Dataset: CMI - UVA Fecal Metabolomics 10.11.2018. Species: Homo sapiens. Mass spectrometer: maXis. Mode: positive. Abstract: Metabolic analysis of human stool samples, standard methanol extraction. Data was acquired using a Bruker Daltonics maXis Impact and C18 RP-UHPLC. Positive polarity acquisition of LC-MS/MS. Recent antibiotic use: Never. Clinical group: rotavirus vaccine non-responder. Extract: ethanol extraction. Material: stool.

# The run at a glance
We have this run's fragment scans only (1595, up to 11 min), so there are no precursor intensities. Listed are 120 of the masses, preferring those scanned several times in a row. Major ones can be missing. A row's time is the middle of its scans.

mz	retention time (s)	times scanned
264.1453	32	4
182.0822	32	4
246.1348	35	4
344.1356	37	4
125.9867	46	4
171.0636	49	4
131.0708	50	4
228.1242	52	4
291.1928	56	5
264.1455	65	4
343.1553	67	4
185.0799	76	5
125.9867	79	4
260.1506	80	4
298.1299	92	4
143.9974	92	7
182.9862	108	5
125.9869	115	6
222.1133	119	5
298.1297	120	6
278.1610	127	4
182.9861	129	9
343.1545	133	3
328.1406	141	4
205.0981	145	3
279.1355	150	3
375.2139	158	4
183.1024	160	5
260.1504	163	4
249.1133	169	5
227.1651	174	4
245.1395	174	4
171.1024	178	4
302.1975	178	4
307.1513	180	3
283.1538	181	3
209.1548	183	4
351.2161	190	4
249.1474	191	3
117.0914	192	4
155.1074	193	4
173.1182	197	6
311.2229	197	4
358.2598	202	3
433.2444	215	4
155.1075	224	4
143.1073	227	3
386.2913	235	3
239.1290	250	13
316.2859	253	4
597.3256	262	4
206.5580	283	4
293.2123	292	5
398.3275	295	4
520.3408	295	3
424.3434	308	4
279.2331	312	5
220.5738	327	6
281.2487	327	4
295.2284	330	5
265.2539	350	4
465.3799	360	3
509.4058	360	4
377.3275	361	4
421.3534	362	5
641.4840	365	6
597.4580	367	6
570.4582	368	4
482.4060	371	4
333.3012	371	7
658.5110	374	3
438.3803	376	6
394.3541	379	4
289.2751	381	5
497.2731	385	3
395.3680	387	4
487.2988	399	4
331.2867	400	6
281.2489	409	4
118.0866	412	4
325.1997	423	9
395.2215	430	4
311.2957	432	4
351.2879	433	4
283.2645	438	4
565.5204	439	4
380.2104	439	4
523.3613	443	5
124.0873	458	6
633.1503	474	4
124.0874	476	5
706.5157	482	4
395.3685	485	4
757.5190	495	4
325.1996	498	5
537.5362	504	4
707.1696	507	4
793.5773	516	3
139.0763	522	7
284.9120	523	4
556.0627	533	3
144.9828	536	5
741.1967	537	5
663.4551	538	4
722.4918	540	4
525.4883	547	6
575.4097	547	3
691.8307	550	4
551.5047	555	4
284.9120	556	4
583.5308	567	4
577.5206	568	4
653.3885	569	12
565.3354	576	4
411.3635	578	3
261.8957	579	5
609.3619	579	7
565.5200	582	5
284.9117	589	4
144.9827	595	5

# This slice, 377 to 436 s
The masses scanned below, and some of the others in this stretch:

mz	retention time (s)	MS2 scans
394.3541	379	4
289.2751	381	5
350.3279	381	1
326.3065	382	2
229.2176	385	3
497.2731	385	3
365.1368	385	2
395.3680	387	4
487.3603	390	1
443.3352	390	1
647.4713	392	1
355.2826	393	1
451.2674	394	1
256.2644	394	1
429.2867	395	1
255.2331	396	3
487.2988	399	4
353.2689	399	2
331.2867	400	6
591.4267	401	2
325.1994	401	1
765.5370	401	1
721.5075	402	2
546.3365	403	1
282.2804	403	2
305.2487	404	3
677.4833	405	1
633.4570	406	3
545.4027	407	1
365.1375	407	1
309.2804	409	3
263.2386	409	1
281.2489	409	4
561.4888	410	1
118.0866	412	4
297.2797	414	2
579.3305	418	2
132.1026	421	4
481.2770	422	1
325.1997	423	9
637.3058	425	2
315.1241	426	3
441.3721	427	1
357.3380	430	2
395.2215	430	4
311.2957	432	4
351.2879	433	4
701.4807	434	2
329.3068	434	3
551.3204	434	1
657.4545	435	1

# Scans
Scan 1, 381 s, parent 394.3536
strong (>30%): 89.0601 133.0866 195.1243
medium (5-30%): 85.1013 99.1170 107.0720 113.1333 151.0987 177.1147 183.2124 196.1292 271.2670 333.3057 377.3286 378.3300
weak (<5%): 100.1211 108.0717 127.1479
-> Likely formula C21H44O5 ([M+NH4]+, ion C21H48NO5+). Class: Organooxygen compounds. This scan alone may not settle the call.
Chance of each structure for C21H44O5 [M+NH4]+: 2-[2-[2-(2-tridecoxyethoxy)ethoxy]ethoxy]ethanol, CCCCCCCCCCCCCOCCOCCOCCOCCO, p=0.12 | 2-[2-[2-(2-tridecan-7-yloxyethoxy)ethoxy]ethoxy]ethanol, CCCCCCC(CCCCCC)OCCOCCOCCOCCO, p=0.06 | CCCCCCCCCCCC(C)OCCOCCOCCOCCO (in silico), p=0.04 | something else, p=0.78
Annotated peaks: m/z 85.1013 C6H13+ | m/z 99.1170 C7H15+ | m/z 113.1333 C8H17+ | m/z 377.3286 C21H45O5+

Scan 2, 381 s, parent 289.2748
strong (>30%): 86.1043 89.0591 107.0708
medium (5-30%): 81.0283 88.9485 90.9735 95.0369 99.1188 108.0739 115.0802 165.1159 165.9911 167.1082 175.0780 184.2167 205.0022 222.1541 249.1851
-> Ion formula probably C17H37O3+. Some main peaks are unassigned, so the spectrum may be mixed.

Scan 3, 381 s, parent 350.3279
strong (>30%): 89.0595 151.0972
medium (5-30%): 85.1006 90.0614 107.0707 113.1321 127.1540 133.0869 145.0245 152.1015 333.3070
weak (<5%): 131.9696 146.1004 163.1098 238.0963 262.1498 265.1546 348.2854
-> Likely formula C19H40O4 ([M+NH4]+, ion C19H44NO4+). This scan alone may not settle the call.
Chance of each structure for C19H40O4 [M+NH4]+: 2-[2-(2-tridecoxyethoxy)ethoxy]ethanol, CCCCCCCCCCCCCOCCOCCOCCO, p=0.35 | something else, p=0.65
Annotated peaks: m/z 85.1006 C6H13+ | m/z 107.0707 C4H11O3+ | m/z 113.1321 C8H17+ | m/z 151.0972 C6H15O4+

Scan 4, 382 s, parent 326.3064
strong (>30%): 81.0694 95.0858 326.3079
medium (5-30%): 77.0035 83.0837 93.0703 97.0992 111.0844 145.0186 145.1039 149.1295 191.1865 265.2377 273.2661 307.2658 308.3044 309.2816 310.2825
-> The ion is C20H40NO2+.

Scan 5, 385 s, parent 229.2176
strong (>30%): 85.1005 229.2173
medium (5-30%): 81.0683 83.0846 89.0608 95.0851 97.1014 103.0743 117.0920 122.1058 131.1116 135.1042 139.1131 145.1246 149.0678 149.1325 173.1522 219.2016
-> The ion is C14H29O2+. This scan alone may not settle the call.

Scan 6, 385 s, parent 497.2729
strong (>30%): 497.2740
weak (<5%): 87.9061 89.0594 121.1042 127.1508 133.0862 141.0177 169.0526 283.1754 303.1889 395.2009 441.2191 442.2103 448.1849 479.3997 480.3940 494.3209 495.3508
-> Ion formula probably C24H42NaO9+. This ion alone may not settle the call.

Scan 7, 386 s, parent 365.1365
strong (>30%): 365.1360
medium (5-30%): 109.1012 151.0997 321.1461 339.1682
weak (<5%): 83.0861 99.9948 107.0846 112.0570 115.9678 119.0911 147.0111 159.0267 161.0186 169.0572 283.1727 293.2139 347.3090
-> Ion formula probably C20H22NaO5+. This scan alone may not settle the call.

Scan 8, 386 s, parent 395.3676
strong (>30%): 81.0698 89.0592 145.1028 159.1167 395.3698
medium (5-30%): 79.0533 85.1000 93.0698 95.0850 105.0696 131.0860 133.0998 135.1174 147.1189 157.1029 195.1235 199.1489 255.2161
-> The ion is C29H47+. This scan alone may not settle the call.

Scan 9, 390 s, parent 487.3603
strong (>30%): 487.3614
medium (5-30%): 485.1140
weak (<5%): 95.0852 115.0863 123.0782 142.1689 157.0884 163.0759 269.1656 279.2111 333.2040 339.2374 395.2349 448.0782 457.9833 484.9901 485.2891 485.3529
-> Fragments with one fitting formula: 115.0863 C5H11N2O+, 95.0852 C7H11+.

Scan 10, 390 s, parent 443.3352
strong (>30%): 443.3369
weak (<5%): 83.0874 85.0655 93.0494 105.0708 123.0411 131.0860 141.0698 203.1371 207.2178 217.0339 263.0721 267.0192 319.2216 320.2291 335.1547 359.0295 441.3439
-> Ion formula probably C23H48NaO6+. This ion alone may not settle the call.

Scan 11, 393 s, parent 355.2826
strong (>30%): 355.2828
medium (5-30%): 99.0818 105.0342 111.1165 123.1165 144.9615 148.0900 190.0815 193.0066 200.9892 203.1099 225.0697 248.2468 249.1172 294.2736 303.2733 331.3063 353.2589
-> Ion formula probably C19H40NaO4+. This ion alone may not settle the call.

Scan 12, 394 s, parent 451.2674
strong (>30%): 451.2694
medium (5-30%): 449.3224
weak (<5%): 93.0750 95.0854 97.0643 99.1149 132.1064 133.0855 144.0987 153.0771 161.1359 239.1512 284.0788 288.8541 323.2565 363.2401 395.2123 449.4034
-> Fragments with one fitting formula: 95.0854 C7H11+.

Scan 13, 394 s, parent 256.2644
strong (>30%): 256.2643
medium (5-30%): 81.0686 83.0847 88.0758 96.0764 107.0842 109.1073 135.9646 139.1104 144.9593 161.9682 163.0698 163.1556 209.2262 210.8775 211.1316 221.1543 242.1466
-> Ion formula probably C16H34NO+.

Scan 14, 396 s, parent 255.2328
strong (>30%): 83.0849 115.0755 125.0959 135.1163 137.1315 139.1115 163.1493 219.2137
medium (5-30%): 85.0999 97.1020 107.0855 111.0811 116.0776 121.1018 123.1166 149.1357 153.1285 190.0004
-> The ion is C16H31O2+.

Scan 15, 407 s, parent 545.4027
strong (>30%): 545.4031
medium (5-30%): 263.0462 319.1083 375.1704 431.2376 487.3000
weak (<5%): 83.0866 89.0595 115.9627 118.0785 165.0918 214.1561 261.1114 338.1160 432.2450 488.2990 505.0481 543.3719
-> Fragments with one fitting formula: 165.0918 C10H13O2+, 89.0595 C4H9O2+.

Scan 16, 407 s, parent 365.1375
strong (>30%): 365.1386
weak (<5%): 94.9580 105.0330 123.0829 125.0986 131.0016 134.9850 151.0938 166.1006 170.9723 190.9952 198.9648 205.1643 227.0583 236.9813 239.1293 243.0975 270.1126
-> Ion formula probably C20H22NaO5+.

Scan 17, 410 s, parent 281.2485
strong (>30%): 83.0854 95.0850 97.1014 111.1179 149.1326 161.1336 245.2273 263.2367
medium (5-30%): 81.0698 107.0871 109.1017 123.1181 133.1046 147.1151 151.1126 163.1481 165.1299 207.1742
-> Likely formula C18H32O2 ([M+H]+, ion C18H33O2+). Class: Fatty Acyls.
Annotated peaks: m/z 81.0698 C6H9+ | m/z 83.0854 C6H11+ | m/z 95.0850 C7H11+ | m/z 97.1014 C7H13+ | m/z 109.1017 C8H13+ | m/z 111.1179 C8H15+ | m/z 123.1181 C9H15+ | m/z 149.1326 C11H17+ | m/z 151.1126 C10H15O+ | m/z 163.1481 C12H19+ | m/z 207.1742 C14H23O+ | m/z 245.2273 C18H29+ | m/z 263.2367 C18H31O+

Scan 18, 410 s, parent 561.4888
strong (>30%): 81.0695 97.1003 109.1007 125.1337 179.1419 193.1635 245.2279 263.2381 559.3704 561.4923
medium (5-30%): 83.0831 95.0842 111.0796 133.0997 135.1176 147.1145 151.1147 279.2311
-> Comes out with scan 17, and together they fit one molecule, C18H32O2, as [M+H]+ there and [2M+H]+ here. The ion is then C36H65O4+.

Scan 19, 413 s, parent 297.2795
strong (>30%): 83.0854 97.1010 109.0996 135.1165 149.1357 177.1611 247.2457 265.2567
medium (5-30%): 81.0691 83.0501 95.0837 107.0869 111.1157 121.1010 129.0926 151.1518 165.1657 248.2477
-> The ion is C19H37O2+. Some main peaks are unassigned, so the spectrum may be mixed.

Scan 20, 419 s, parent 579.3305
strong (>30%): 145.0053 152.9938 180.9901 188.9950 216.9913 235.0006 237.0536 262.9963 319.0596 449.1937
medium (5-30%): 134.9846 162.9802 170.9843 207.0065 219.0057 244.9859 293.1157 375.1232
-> Ion formula probably C28H52O10P+.
Annotated peaks: m/z 134.9846 C3H4O4P+ | m/z 145.0053 C5H6O3P+ | m/z 162.9802 C4H4O5P+ | m/z 170.9843 C6H4O4P+ | m/z 180.9901 C4H6O6P+ | m/z 188.9950 C6H6O5P+ | m/z 207.0065 C6H8O6P+ | m/z 219.0057 C7H8O6P+ | m/z 235.0006 C7H8O7P+ | m/z 237.0536 C8H14O6P+ | m/z 244.9859 C8H6O7P+ | m/z 262.9963 C8H8O8P+ | m/z 293.1157 C12H22O6P+ | m/z 449.1937 C20H34O9P+

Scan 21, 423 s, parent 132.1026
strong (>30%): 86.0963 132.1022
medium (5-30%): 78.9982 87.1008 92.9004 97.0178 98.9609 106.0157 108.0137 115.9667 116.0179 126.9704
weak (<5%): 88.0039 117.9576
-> Tentatively Leucine, CC(C)CC(N)C(=O)O or a related isomer (C6H13NO2, [M+H]+). Class: Carboxylic acids and derivatives.
Annotated peaks: m/z 86.0963 C5H12N+ | m/z 132.1022 precursor

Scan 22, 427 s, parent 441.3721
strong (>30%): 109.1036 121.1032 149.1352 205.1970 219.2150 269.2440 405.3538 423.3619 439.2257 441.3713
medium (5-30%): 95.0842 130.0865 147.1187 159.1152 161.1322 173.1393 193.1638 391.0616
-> Ion formula probably C30H49O2+. This scan alone may not settle the call. Some main peaks are unassigned, so the spectrum may be mixed.

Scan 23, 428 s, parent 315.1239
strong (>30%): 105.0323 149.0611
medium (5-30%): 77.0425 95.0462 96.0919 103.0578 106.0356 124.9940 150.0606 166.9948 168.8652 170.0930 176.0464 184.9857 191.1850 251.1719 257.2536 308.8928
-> The ion is C18H19O5+.

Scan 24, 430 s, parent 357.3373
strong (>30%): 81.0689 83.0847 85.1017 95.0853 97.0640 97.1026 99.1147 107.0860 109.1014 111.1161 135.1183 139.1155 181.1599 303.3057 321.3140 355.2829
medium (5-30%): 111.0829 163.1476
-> The ion is C22H45O3+. This scan alone may not settle the call.

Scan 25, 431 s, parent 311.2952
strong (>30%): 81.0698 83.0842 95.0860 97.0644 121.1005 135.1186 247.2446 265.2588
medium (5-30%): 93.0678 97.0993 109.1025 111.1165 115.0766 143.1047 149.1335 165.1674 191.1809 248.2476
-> The ion is C20H39O2+. This scan alone may not settle the call.

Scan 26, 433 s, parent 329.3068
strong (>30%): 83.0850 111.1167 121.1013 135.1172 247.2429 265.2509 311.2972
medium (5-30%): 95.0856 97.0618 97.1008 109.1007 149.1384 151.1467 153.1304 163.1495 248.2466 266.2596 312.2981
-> The ion is C20H41O3+. This scan alone may not settle the call.
Annotated peaks: m/z 83.0850 C6H11+ | m/z 95.0856 C7H11+ | m/z 97.1008 C7H13+ | m/z 109.1007 C8H13+ | m/z 111.1167 C8H15+ | m/z 121.1013 C9H13+ | m/z 135.1172 C10H15+ | m/z 163.1495 C12H19+ | m/z 247.2429 C18H31+

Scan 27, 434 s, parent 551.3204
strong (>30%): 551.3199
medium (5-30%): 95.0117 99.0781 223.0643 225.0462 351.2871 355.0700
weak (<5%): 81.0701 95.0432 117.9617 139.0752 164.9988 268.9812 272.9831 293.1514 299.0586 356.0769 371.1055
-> Fragments with one fitting formula: 81.0701 C6H9+.

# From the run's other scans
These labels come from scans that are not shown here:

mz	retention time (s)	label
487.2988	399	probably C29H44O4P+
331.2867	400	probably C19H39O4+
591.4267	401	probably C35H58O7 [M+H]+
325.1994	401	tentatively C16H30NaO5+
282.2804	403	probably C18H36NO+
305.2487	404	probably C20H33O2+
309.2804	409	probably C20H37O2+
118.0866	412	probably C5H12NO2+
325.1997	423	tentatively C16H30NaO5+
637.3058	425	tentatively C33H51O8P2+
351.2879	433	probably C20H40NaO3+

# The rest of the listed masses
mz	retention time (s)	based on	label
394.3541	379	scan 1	probably C21H44O5 [M+NH4]+, in a PEG-type series, so probably a contaminant
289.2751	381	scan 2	tentatively C17H37O3+ (the spectrum may be mixed), in a PEG-type series, so probably a contaminant
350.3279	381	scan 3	probably C19H40O4 [M+NH4]+, in a PEG-type series, so probably a contaminant
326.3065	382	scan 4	probably C20H40NO2+
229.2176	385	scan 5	probably C14H29O2+
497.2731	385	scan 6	tentatively C24H42NaO9+
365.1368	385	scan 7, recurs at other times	tentatively C20H22NaO5+ (perhaps background, or a peak's tail)
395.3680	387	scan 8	probably C29H47+
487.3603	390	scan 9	unknown
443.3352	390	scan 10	tentatively C23H48NaO6+
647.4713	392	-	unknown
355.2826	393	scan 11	tentatively C19H40NaO4+
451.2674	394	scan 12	unknown
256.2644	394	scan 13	tentatively C16H34NO+
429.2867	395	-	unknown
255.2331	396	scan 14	probably C16H31O2+
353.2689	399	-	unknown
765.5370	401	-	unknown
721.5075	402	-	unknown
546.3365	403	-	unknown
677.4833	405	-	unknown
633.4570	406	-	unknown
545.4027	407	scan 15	unknown
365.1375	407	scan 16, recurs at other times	tentatively C20H22NaO5+ (perhaps background, or a peak's tail)
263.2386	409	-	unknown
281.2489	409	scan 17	probably C18H32O2 [M+H]+
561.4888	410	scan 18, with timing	probably [2M+H]+ of the molecule that gives 281.2489 (C18H32O2)
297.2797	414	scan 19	probably C19H37O2+ (the spectrum may be mixed)
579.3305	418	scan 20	tentatively C28H52O10P+
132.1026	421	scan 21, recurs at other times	tentatively Leucine or an isomer, C6H13NO2 [M+H]+ (perhaps background, or a peak's tail)
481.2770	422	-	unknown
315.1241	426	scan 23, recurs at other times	probably C18H19O5+ (perhaps background, or a peak's tail)
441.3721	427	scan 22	tentatively C30H49O2+ (the spectrum may be mixed)
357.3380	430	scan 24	probably C22H45O3+
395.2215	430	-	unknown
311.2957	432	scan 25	probably C20H39O2+
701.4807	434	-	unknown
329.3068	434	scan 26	probably C20H41O3+
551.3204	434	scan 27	unknown
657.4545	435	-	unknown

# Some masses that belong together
- At 409 s, 2 masses probably come from one molecule, C18H32O2: 281.2489 [M+H]+ and 561.4888 [2M+H]+.